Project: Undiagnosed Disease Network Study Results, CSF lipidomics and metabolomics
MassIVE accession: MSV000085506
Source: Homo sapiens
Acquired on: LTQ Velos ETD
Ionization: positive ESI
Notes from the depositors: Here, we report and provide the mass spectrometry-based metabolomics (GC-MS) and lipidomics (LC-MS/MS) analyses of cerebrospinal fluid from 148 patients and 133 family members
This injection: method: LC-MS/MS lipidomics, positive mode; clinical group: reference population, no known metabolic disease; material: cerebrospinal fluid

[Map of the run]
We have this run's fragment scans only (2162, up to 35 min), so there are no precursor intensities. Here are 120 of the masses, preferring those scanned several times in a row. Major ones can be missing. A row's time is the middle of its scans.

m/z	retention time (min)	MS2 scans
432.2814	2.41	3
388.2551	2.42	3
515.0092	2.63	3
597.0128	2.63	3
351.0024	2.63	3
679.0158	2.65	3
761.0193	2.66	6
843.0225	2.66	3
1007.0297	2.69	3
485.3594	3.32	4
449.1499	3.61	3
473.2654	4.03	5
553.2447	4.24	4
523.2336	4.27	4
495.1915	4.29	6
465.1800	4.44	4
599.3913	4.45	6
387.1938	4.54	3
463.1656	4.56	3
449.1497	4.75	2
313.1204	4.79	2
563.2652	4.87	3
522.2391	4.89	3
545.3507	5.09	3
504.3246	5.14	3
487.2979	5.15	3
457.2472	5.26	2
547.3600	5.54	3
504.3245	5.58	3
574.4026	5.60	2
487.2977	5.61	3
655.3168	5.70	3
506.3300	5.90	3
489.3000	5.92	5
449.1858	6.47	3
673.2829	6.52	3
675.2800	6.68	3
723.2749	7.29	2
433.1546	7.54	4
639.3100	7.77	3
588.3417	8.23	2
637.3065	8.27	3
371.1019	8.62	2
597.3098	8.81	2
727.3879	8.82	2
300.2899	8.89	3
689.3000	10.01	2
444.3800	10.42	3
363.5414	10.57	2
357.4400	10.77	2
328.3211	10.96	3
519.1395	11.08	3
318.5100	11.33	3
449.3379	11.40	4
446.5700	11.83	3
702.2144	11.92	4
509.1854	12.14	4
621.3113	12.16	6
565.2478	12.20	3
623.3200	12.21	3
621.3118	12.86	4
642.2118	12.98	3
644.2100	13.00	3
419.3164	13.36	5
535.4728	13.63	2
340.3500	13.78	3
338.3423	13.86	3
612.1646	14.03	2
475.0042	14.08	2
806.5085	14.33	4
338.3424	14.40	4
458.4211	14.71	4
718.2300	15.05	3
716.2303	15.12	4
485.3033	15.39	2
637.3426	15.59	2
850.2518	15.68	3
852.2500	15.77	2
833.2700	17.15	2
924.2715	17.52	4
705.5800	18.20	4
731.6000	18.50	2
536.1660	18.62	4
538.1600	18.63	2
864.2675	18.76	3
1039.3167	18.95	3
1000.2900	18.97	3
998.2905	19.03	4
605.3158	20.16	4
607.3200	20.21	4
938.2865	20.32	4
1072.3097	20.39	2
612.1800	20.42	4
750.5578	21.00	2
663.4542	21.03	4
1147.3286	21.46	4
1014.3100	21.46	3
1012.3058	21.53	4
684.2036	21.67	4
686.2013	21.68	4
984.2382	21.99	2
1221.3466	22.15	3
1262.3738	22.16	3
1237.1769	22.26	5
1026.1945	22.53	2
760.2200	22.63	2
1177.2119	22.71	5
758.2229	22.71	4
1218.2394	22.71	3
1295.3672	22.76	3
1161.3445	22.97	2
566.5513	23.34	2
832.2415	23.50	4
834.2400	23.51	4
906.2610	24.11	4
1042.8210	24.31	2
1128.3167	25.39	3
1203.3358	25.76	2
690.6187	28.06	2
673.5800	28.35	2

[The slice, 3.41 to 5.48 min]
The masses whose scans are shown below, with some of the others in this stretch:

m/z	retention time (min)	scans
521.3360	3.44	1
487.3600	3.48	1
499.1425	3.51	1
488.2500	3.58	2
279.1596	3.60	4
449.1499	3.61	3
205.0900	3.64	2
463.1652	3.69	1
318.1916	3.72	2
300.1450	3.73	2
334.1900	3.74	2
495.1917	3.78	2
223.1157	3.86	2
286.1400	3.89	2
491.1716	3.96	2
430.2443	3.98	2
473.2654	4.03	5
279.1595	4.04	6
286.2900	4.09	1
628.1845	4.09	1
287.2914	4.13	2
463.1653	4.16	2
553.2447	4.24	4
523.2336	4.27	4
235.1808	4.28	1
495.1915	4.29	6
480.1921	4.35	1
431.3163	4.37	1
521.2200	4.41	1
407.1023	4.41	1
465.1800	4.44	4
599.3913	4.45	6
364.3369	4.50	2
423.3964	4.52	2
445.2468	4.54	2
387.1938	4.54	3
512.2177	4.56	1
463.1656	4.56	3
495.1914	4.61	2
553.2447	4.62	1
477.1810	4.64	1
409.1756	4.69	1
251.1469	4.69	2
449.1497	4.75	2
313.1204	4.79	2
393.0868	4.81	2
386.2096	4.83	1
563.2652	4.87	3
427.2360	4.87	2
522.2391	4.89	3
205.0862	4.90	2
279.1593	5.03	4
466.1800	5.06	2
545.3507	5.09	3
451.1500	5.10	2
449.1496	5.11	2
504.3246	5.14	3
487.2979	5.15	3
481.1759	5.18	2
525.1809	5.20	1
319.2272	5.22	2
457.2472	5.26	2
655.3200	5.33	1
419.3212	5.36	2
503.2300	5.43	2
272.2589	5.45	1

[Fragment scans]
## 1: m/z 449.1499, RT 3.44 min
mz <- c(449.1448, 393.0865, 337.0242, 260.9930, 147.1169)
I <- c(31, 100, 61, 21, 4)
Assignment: Neutral losses: C4H8 to 393.0865. Tentative formulas, best first: C20H25N4O6S+, score 0.20.

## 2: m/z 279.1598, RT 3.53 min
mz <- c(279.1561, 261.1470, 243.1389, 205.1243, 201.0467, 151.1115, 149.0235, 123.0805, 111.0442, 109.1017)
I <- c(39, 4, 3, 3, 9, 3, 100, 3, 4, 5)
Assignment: C16H23O4+; most likely C16H22O4 as [M+H]+. No structure assigned. Estimated probability 0.88. Class: Benzene and substituted derivatives.
Peak formulas, by exact mass: 149.0235 C8H5O3+; 111.0442 C6H7O2+; 109.1017 C8H13+

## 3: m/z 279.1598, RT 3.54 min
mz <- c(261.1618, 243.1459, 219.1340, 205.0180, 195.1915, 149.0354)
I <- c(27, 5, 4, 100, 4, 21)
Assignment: The ion is C16H23O4+. A better scan would help confirm this. Some main peaks are unassigned, so the spectrum may be mixed.

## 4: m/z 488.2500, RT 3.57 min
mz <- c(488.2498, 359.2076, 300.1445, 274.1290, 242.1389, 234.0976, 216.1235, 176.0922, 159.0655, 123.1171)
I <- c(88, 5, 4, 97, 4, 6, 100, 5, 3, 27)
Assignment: Ion formula probably C23H38NO10+. Estimated probability 0.69.
Peak formulas, by exact mass: 488.2498 C23H38NO10+ precursor; 359.2076 C18H31O7+; 274.1290 C12H20NO6+; 234.0976 C9H16NO6+; 216.1235 C10H18NO4+; 176.0922 C7H14NO4+; 123.1171 C9H15+

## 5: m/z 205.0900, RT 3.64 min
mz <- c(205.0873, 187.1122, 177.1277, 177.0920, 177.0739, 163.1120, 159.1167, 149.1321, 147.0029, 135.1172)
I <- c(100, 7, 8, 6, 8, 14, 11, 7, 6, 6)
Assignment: Small ions: 159.1167 C12H15+.

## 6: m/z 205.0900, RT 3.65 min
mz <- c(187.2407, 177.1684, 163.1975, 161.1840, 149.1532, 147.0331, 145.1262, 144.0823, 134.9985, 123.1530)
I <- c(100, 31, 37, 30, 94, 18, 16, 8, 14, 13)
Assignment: Not annotated.

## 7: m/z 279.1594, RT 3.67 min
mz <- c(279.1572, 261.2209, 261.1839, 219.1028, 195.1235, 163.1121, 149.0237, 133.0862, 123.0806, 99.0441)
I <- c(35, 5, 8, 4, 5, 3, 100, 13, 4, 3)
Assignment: C16H23O4+; most likely C16H22O4 as [M+H]+. No structure assigned. Estimated probability 1.00.
Candidates for C16H22O4 [M+H]+, with the chance of each: 27% Dibutyl phthalate, CCCCOC(=O)c1ccccc1C(=O)OCCCC; 4% Octyl hydrogen phthalate, CCCCCCCCOC(=O)c1ccccc1C(=O)O; 4% Diisobutyl phthalate, CC(C)COC(=O)c1ccccc1C(=O)OCC(C)C; 65% something else
Peak formulas, by exact mass: 279.1572 C16H23O4+ precursor; 149.0237 C8H5O3+

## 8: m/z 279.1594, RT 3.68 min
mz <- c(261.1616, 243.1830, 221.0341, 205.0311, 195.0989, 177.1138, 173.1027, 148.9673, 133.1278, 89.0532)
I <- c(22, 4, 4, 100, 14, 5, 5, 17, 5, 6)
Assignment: Ion formula probably C16H23O4+. A better scan would help confirm this. Some main peaks are unassigned, so the spectrum may be mixed.

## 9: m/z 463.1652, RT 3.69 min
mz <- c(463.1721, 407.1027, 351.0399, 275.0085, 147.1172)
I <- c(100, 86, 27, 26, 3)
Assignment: Neutral losses: C4H8 to 407.1027. Tentative formulas, best first: C21H27N4O6S+, score 0.15.

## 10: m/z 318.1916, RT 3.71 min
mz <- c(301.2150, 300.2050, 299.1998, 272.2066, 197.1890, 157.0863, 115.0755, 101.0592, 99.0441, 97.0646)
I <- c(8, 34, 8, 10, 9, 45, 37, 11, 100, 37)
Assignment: Ion formula probably C15H28NO6+. Estimated probability 0.68.
Peak formulas, by exact mass: 197.1890 C13H25O+; 157.0863 C8H13O3+; 115.0755 C6H11O2+; 101.0592 C5H9O2+; 99.0441 C5H7O2+; 97.0646 C6H9O+

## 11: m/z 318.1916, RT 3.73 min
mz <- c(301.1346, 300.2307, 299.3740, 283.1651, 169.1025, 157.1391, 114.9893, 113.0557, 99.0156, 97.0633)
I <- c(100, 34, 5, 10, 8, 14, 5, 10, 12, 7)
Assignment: Ion formula probably C15H28NO6+. A better scan would help confirm this. Some main peaks are unassigned, so the spectrum may be mixed.

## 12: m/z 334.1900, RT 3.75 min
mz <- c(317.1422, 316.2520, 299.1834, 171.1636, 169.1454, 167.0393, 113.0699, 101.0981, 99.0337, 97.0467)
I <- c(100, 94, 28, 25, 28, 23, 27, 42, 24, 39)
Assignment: Unassigned.

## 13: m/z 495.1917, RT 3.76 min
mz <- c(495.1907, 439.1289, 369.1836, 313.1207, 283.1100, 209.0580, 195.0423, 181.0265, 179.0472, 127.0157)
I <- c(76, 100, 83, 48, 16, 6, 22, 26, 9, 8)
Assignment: Neutral losses: C4H8 to 439.1289. Tentative formulas, best first: C21H37O9P2+, score 0.20.

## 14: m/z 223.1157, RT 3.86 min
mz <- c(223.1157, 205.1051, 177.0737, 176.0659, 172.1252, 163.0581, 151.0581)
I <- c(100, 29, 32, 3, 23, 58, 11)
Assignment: C13H19OS+; most likely C13H18OS as [M+H]+. No structure assigned. Estimated probability 0.92. Class: Thiophenols.
Peak formulas, by exact mass: 223.1157 C13H19OS+ precursor; 205.1051 C13H17S+ (H2O lost); 177.0737 C11H13S+ (C2H6O lost); 163.0581 C10H11S+ (C3H8O lost); 151.0581 C9H11S+ (C4H8O lost)

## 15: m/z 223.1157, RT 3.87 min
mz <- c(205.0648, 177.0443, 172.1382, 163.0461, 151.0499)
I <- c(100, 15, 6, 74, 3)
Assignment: The ion is C13H19OS+. A better scan would help confirm this. Some main peaks are unassigned, so the spectrum may be mixed.

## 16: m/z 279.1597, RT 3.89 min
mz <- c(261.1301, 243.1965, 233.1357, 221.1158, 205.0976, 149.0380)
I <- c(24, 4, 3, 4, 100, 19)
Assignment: Ion formula probably C16H23O4+. A better scan would help confirm this. Some main peaks are unassigned, so the spectrum may be mixed.

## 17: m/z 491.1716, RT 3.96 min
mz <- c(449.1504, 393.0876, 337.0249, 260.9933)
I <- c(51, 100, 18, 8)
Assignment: No confident match or formula.

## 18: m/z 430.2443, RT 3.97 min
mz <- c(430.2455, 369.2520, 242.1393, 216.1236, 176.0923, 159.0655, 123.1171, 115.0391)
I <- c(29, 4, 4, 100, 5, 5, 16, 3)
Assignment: [M+H]+ of C21H35NO8, probably COC(=O)CCC(=O)OCCN1C(C)(C)CC(OC(=O)CCC(=O)OC)CC1(C)C. Estimated probability 0.76. Class: Carboxylic acids and derivatives.
Candidates for C21H35NO8 [M+H]+, with the chance of each: 76% COC(=O)CCC(=O)OCCN1C(C)(C)CC(OC(=O)CCC(=O)OC)CC1(C)C; 24% something else
Peak formulas, by exact mass: 430.2455 C21H36NO8+ precursor; 242.1393 C12H20NO4+; 216.1236 C10H18NO4+; 176.0923 C7H14NO4+; 159.0655 C7H11O4+; 123.1171 C9H15+

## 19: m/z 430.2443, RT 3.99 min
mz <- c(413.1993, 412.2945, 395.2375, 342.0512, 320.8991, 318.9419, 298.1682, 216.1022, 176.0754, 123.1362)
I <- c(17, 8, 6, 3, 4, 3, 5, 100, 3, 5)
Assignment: [M+H]+ of C21H35NO8, probably COC(=O)CCC(=O)OCCN1C(C)(C)CC(OC(=O)CCC(=O)OC)CC1(C)C. A better scan would help confirm this. Estimated probability 0.73.
Candidates for C21H35NO8 [M+H]+, with the chance of each: 73% COC(=O)CCC(=O)OCCN1C(C)(C)CC(OC(=O)CCC(=O)OC)CC1(C)C; 27% something else
Peak formulas, by exact mass: 216.1022 C13H14NO2+

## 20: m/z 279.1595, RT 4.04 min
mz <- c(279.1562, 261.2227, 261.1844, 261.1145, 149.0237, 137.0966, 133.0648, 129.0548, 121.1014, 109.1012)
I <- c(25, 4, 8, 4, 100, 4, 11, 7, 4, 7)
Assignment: C16H23O4+; most likely C16H22O4 as [M+H]+. No structure assigned. Estimated probability 0.94. Class: Benzene and substituted derivatives.
Peak formulas, by exact mass: 279.1562 C16H23O4+ precursor; 149.0237 C8H5O3+; 133.0648 C9H9O+; 129.0548 C6H9O3+; 109.1012 C8H13+

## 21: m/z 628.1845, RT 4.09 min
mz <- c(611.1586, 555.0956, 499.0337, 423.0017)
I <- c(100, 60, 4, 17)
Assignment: Neutral losses: NH3 to 611.1586. Tentative formulas, best first: C22H34N3O18+, score 0.38; C27H34NO16+, score 0.22; C25H35NNaO16+, score 0.18.

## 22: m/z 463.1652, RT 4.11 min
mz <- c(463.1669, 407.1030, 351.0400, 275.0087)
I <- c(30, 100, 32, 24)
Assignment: Neutral losses: C4H8 to 407.1030. Tentative formulas, best first: C21H27N4O6S+, score 0.16.

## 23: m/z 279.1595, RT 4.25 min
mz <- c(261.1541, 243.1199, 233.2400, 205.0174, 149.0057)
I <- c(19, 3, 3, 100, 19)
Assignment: The ion is C16H23O4+. A better scan would help confirm this. Some main peaks are unassigned, so the spectrum may be mixed.

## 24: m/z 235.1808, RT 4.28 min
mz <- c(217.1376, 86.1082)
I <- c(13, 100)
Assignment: C14H23N2O+; most likely C14H22N2O as [M+H]+. No structure assigned. A better scan would help confirm this. Estimated probability 0.79.

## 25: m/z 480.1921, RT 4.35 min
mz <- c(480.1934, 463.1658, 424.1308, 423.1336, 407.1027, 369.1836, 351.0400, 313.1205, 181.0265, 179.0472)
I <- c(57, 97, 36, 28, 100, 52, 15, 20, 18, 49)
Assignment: Neutral losses: NH3 to 463.1658, C4H8 to 424.1308. Tentative formulas, best first: C29H26N3O4+, score 0.62; C24H31N3NaO4S+, score 0.19. Assuming C29H26N3O4+: fragment formulas: 463.1658 C29H23N2O4+, 424.1308 C25H18N3O4+, 423.1336 C26H19N2O4+, 407.1027 C25H15N2O4+, 369.1836 C26H25O2+.

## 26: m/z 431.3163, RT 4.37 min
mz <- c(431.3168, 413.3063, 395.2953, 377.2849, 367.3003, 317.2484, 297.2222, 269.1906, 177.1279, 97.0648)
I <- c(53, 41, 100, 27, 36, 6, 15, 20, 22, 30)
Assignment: C27H42O4, [M+H]+: CC(CCCC(C)C1CCC2C3C(O)CC4=CC(=O)CCC4(C)C3CCC12C)C(=O)O or an isomer (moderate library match). Class: Steroids and steroid derivatives.
Peak formulas, by exact mass: 431.3168 C27H43O4+ precursor; 413.3063 C27H41O3+ (H2O lost); 395.2953 C27H39O2+ (2 H2O lost); 377.2849 C27H37O+ (3 H2O lost); 367.3003 C26H39O+ (CH2O2 + H2O lost); 317.2484 C21H33O2+; 297.2222 C21H29O+; 269.1906 C19H25O+; 177.1279 C12H17O+; 97.0648 C6H9O+

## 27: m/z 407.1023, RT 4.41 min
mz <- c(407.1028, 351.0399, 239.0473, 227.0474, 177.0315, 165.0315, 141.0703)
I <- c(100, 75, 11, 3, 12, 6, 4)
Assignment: Ion formula probably C16H25O8P2+. Estimated probability 0.61.
Candidates for C16H24O8P2 [M+H]+, with the chance of each: 14% COP1(=O)OCC2(CO1)COP(=O)(Oc1ccc(C(C)(C)C)cc1)OC2 (in silico); 86% something else
Peak formulas, by exact mass: 407.1028 C16H25O8P2+ precursor; 351.0399 C12H17O8P2+ (C4H8 lost); 239.0473 C11H12O4P+; 177.0315 C6H10O4P+; 165.0315 C5H10O4P+; 141.0703 C11H9+

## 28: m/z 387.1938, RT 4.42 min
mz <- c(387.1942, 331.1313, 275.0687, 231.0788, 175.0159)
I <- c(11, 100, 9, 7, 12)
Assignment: Neutral losses: C4H8 to 331.1313. Tentative formulas, best first: C19H32O6P+, score 0.39. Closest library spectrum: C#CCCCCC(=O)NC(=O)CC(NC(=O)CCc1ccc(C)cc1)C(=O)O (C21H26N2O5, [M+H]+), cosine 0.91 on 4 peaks; too weak to name it.

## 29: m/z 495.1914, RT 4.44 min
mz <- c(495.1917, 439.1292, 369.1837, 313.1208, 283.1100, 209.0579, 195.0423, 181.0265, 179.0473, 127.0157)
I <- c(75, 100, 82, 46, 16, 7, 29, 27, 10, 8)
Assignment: Neutral losses: C4H8 to 439.1292. Tentative formulas, best first: C21H37O9P2+, score 0.20.

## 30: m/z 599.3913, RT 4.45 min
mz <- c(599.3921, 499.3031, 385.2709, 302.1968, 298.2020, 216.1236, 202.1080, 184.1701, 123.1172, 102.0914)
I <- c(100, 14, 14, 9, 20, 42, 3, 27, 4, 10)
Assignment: Small ions: 123.1172 C9H15+.

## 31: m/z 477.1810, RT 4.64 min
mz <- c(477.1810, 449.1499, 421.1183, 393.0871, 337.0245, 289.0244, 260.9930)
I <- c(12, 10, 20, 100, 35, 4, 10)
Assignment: Neutral losses: C2H4 to 449.1499, C4H8 to 421.1183. Tentative formulas, best first: C21H33O10S+, score 0.16.

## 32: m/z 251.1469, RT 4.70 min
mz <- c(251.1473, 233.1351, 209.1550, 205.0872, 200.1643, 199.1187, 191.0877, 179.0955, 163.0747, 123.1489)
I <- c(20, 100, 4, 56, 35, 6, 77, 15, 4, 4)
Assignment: Ion formula probably C15H23OS+. A better scan would help confirm this. Estimated probability 0.85.
Peak formulas, by exact mass: 251.1473 C15H23OS+ precursor; 233.1351 C15H21S+ (H2O lost); 191.0877 C12H15S+ (C3H8O lost)

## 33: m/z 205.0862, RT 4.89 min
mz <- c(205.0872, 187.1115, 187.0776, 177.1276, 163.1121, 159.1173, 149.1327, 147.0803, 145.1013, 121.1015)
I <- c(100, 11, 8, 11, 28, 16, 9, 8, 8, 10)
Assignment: Ion formula probably C12H13O3+. A better scan would help confirm this.

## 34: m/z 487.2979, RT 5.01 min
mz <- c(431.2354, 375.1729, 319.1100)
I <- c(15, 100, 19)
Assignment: [M+H]+ of C29H43O4P; best candidate, uncertain: CC(C)(C)c1cc2c(c(C(C)(C)C)c1)OP(=O)(O)Oc1c(cc(C(C)(C)C)cc1C(C)(C)C)C2. Estimated probability 0.54. Class: Organic phosphoric acids and derivatives.
Candidates for C29H43O4P [M+H]+, with the chance of each: 54% CC(C)(C)c1cc2c(c(C(C)(C)C)c1)OP(=O)(O)Oc1c(cc(C(C)(C)C)cc1C(C)(C)C)C2; 4% CC(C)(C)c1ccc2c(C(C)(C)C)c1Cc1c(C(C)(C)C)ccc(c1C(C)(C)C)OP(=O)(O)O2; 4% COP1(=O)Oc2c(cc(C(C)(C)C)cc2C(C)(C)C)-c2cc(C(C)(C)C)cc(C(C)(C)C)c2O1; 4% CC(C)(C)c1cc2c(c(C(C)(C)C)c1)Cc1c(cc(C(C)(C)C)cc1C(C)(C)C)OP(=O)(O)O2; 34% something else
Peak formulas, by exact mass: 431.2354 C25H36O4P+ (C4H8 lost); 375.1729 C21H28O4P+; 319.1100 C17H20O4P+

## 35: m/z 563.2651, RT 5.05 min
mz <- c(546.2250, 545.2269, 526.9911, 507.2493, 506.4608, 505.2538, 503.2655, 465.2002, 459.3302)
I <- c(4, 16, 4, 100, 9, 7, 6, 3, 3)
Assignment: Ion formula probably C34H35N4O4+. Estimated probability 0.69.

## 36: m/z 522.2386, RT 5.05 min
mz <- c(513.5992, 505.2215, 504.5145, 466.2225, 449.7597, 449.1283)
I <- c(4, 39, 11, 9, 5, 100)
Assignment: Ion formula probably C32H32N3O4+. A better scan would help confirm this. Some main peaks are unassigned, so the spectrum may be mixed.

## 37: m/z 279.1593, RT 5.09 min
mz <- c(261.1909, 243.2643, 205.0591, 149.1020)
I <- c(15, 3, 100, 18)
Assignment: The ion is C16H23O4+. A better scan would help confirm this. Some main peaks are unassigned, so the spectrum may be mixed.

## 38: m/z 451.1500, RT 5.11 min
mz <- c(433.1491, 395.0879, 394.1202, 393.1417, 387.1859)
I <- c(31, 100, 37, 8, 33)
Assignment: Neutral losses: C4H8 to 395.0879. Tentative formulas, best first: C16H27N4O9S+, score 0.11.

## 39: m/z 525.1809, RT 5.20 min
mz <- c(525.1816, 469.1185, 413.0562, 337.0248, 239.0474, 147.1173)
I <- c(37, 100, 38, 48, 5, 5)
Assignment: Ion formula probably C25H35O8P2+. Estimated probability 0.67.
Candidates for C25H34O8P2 [M+H]+, with the chance of each: 13% CC(C)(C)c1ccc(OP2(=O)OCC3(COP(=O)(Oc4ccccc4)OC3)CO2)c(C(C)(C)C)c1 (in silico); 87% something else
Peak formulas, by exact mass: 525.1816 C25H35O8P2+ precursor; 469.1185 C21H27O8P2+ (C4H8 lost); 413.0562 C17H19O8P2+; 337.0248 C11H15O8P2+; 239.0474 C11H12O4P+; 147.1173 C11H15+

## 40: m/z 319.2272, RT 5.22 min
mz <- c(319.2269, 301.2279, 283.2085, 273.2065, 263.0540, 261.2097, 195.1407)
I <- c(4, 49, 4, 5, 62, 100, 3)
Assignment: The ion is C20H31O3+. A better scan would help confirm this. Some main peaks are unassigned, so the spectrum may be mixed.

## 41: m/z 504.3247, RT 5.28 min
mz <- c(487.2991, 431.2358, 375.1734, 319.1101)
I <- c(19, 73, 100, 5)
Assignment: This mass peaks at the same time as that of scan 34, and together they fit one molecule, C29H43O4P, as [M+H]+ there and [M+NH4]+ here. The ion is then C29H47NO4P+.
Candidates for C29H43O4P [M+NH4]+, with the chance of each: 47% CC(C)(C)c1cc2c(c(C(C)(C)C)c1)OP(=O)(O)Oc1c(cc(C(C)(C)C)cc1C(C)(C)C)C2; 53% something else
Peak formulas, by exact mass: 487.2991 C29H44O4P+ (NH3 lost); 431.2358 C25H36O4P+ (C4H11N lost); 375.1734 C21H28O4P+; 319.1101 C17H20O4P+

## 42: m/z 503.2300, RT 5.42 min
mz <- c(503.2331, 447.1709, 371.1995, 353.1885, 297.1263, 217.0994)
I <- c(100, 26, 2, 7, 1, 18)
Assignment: Ion formula probably C25H35N4O5S+. A better scan would help confirm this. Estimated probability 0.75.
Peak formulas, by exact mass: 503.2331 C25H35N4O5S+ precursor; 447.1709 C21H27N4O5S+ (C4H8 lost); 217.0994 C9H17N2O2S+

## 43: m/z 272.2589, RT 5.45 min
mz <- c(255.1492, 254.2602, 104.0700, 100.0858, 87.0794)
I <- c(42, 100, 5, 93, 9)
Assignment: Ion formula probably C16H34NO2+.

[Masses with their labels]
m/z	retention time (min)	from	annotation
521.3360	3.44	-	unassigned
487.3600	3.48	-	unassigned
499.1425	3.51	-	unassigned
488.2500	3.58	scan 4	tentatively C23H38NO10+
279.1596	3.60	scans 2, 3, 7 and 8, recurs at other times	probably C16H22O4 [M+H]+ (perhaps background, or a peak's tail)
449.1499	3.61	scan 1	unassigned
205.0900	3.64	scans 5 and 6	unassigned
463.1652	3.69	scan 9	unassigned
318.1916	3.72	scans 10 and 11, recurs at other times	tentatively C15H28NO6+ (perhaps background, or a peak's tail)
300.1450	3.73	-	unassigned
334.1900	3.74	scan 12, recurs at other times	unassigned (perhaps background, or a peak's tail)
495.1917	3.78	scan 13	unassigned
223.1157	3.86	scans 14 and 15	probably C13H18OS [M+H]+
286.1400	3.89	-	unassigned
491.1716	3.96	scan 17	unassigned
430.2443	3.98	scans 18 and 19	likely COC(=O)CCC(=O)OCCN1C(C)(C)CC(OC(=O)CCC(=O)OC)CC1(C)C, C21H35NO8 [M+H]+, usually a lab contaminant
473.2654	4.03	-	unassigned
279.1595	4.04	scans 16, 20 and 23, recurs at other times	probably C16H22O4 [M+H]+ (perhaps background, or a peak's tail)
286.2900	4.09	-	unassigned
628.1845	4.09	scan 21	unassigned
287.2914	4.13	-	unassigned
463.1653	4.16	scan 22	unassigned
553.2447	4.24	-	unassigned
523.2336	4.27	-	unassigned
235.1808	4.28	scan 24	probably C14H22N2O [M+H]+
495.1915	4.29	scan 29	unassigned
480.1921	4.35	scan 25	unassigned
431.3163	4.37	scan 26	tentatively CC(CCCC(C)C1CCC2C3C(O)CC4=CC(=O)CCC4(C)C3CCC12C)C(=O)O or an isomer, C27H42O4 [M+H]+
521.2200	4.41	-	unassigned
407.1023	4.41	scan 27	tentatively C16H25O8P2+
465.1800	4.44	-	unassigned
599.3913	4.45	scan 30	unassigned
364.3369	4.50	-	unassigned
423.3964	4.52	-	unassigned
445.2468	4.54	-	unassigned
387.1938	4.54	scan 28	unassigned
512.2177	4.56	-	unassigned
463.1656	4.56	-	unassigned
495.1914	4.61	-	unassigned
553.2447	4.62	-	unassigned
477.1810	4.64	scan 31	unassigned
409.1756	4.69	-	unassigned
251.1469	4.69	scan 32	tentatively C15H23OS+
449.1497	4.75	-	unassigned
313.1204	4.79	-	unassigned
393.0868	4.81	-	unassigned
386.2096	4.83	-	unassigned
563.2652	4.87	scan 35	tentatively C34H35N4O4+
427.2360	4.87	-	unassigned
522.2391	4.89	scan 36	tentatively C32H32N3O4+ (the spectrum may be mixed)
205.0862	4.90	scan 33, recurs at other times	tentatively C12H13O3+ (perhaps background, or a peak's tail)
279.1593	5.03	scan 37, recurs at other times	probably C16H23O4+ (the spectrum may be mixed) (perhaps background, or a peak's tail)
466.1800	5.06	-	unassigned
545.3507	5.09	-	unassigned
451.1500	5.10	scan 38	unassigned
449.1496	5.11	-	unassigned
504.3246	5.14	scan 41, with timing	probably [M+NH4]+ of the molecule that gives 487.2979 (C29H43O4P), usually a lab contaminant
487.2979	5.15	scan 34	tentatively CC(C)(C)c1cc2c(c(C(C)(C)C)c1)OP(=O)(O)Oc1c(cc(C(C)(C)C)cc1C(C)(C)C)C2, C29H43O4P [M+H]+, usually a lab contaminant
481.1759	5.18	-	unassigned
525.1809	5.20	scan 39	tentatively C25H35O8P2+
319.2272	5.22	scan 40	probably C20H31O3+ (the spectrum may be mixed)
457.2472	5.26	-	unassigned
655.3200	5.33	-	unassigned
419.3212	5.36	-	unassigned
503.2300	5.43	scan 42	tentatively C25H35N4O5S+
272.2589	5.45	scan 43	tentatively C16H34NO2+

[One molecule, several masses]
- At 5.15 min, 2 masses probably come from one molecule, tentatively CC(C)(C)c1cc2c(c(C(C)(C)C)c1)OP(=O)(O)Oc1c(cc(C(C)(C)C)cc1C(C)(C)C)C2 (C29H43O4P), usually a lab contaminant: 487.2979 [M+H]+ and 504.3246 [M+NH4]+.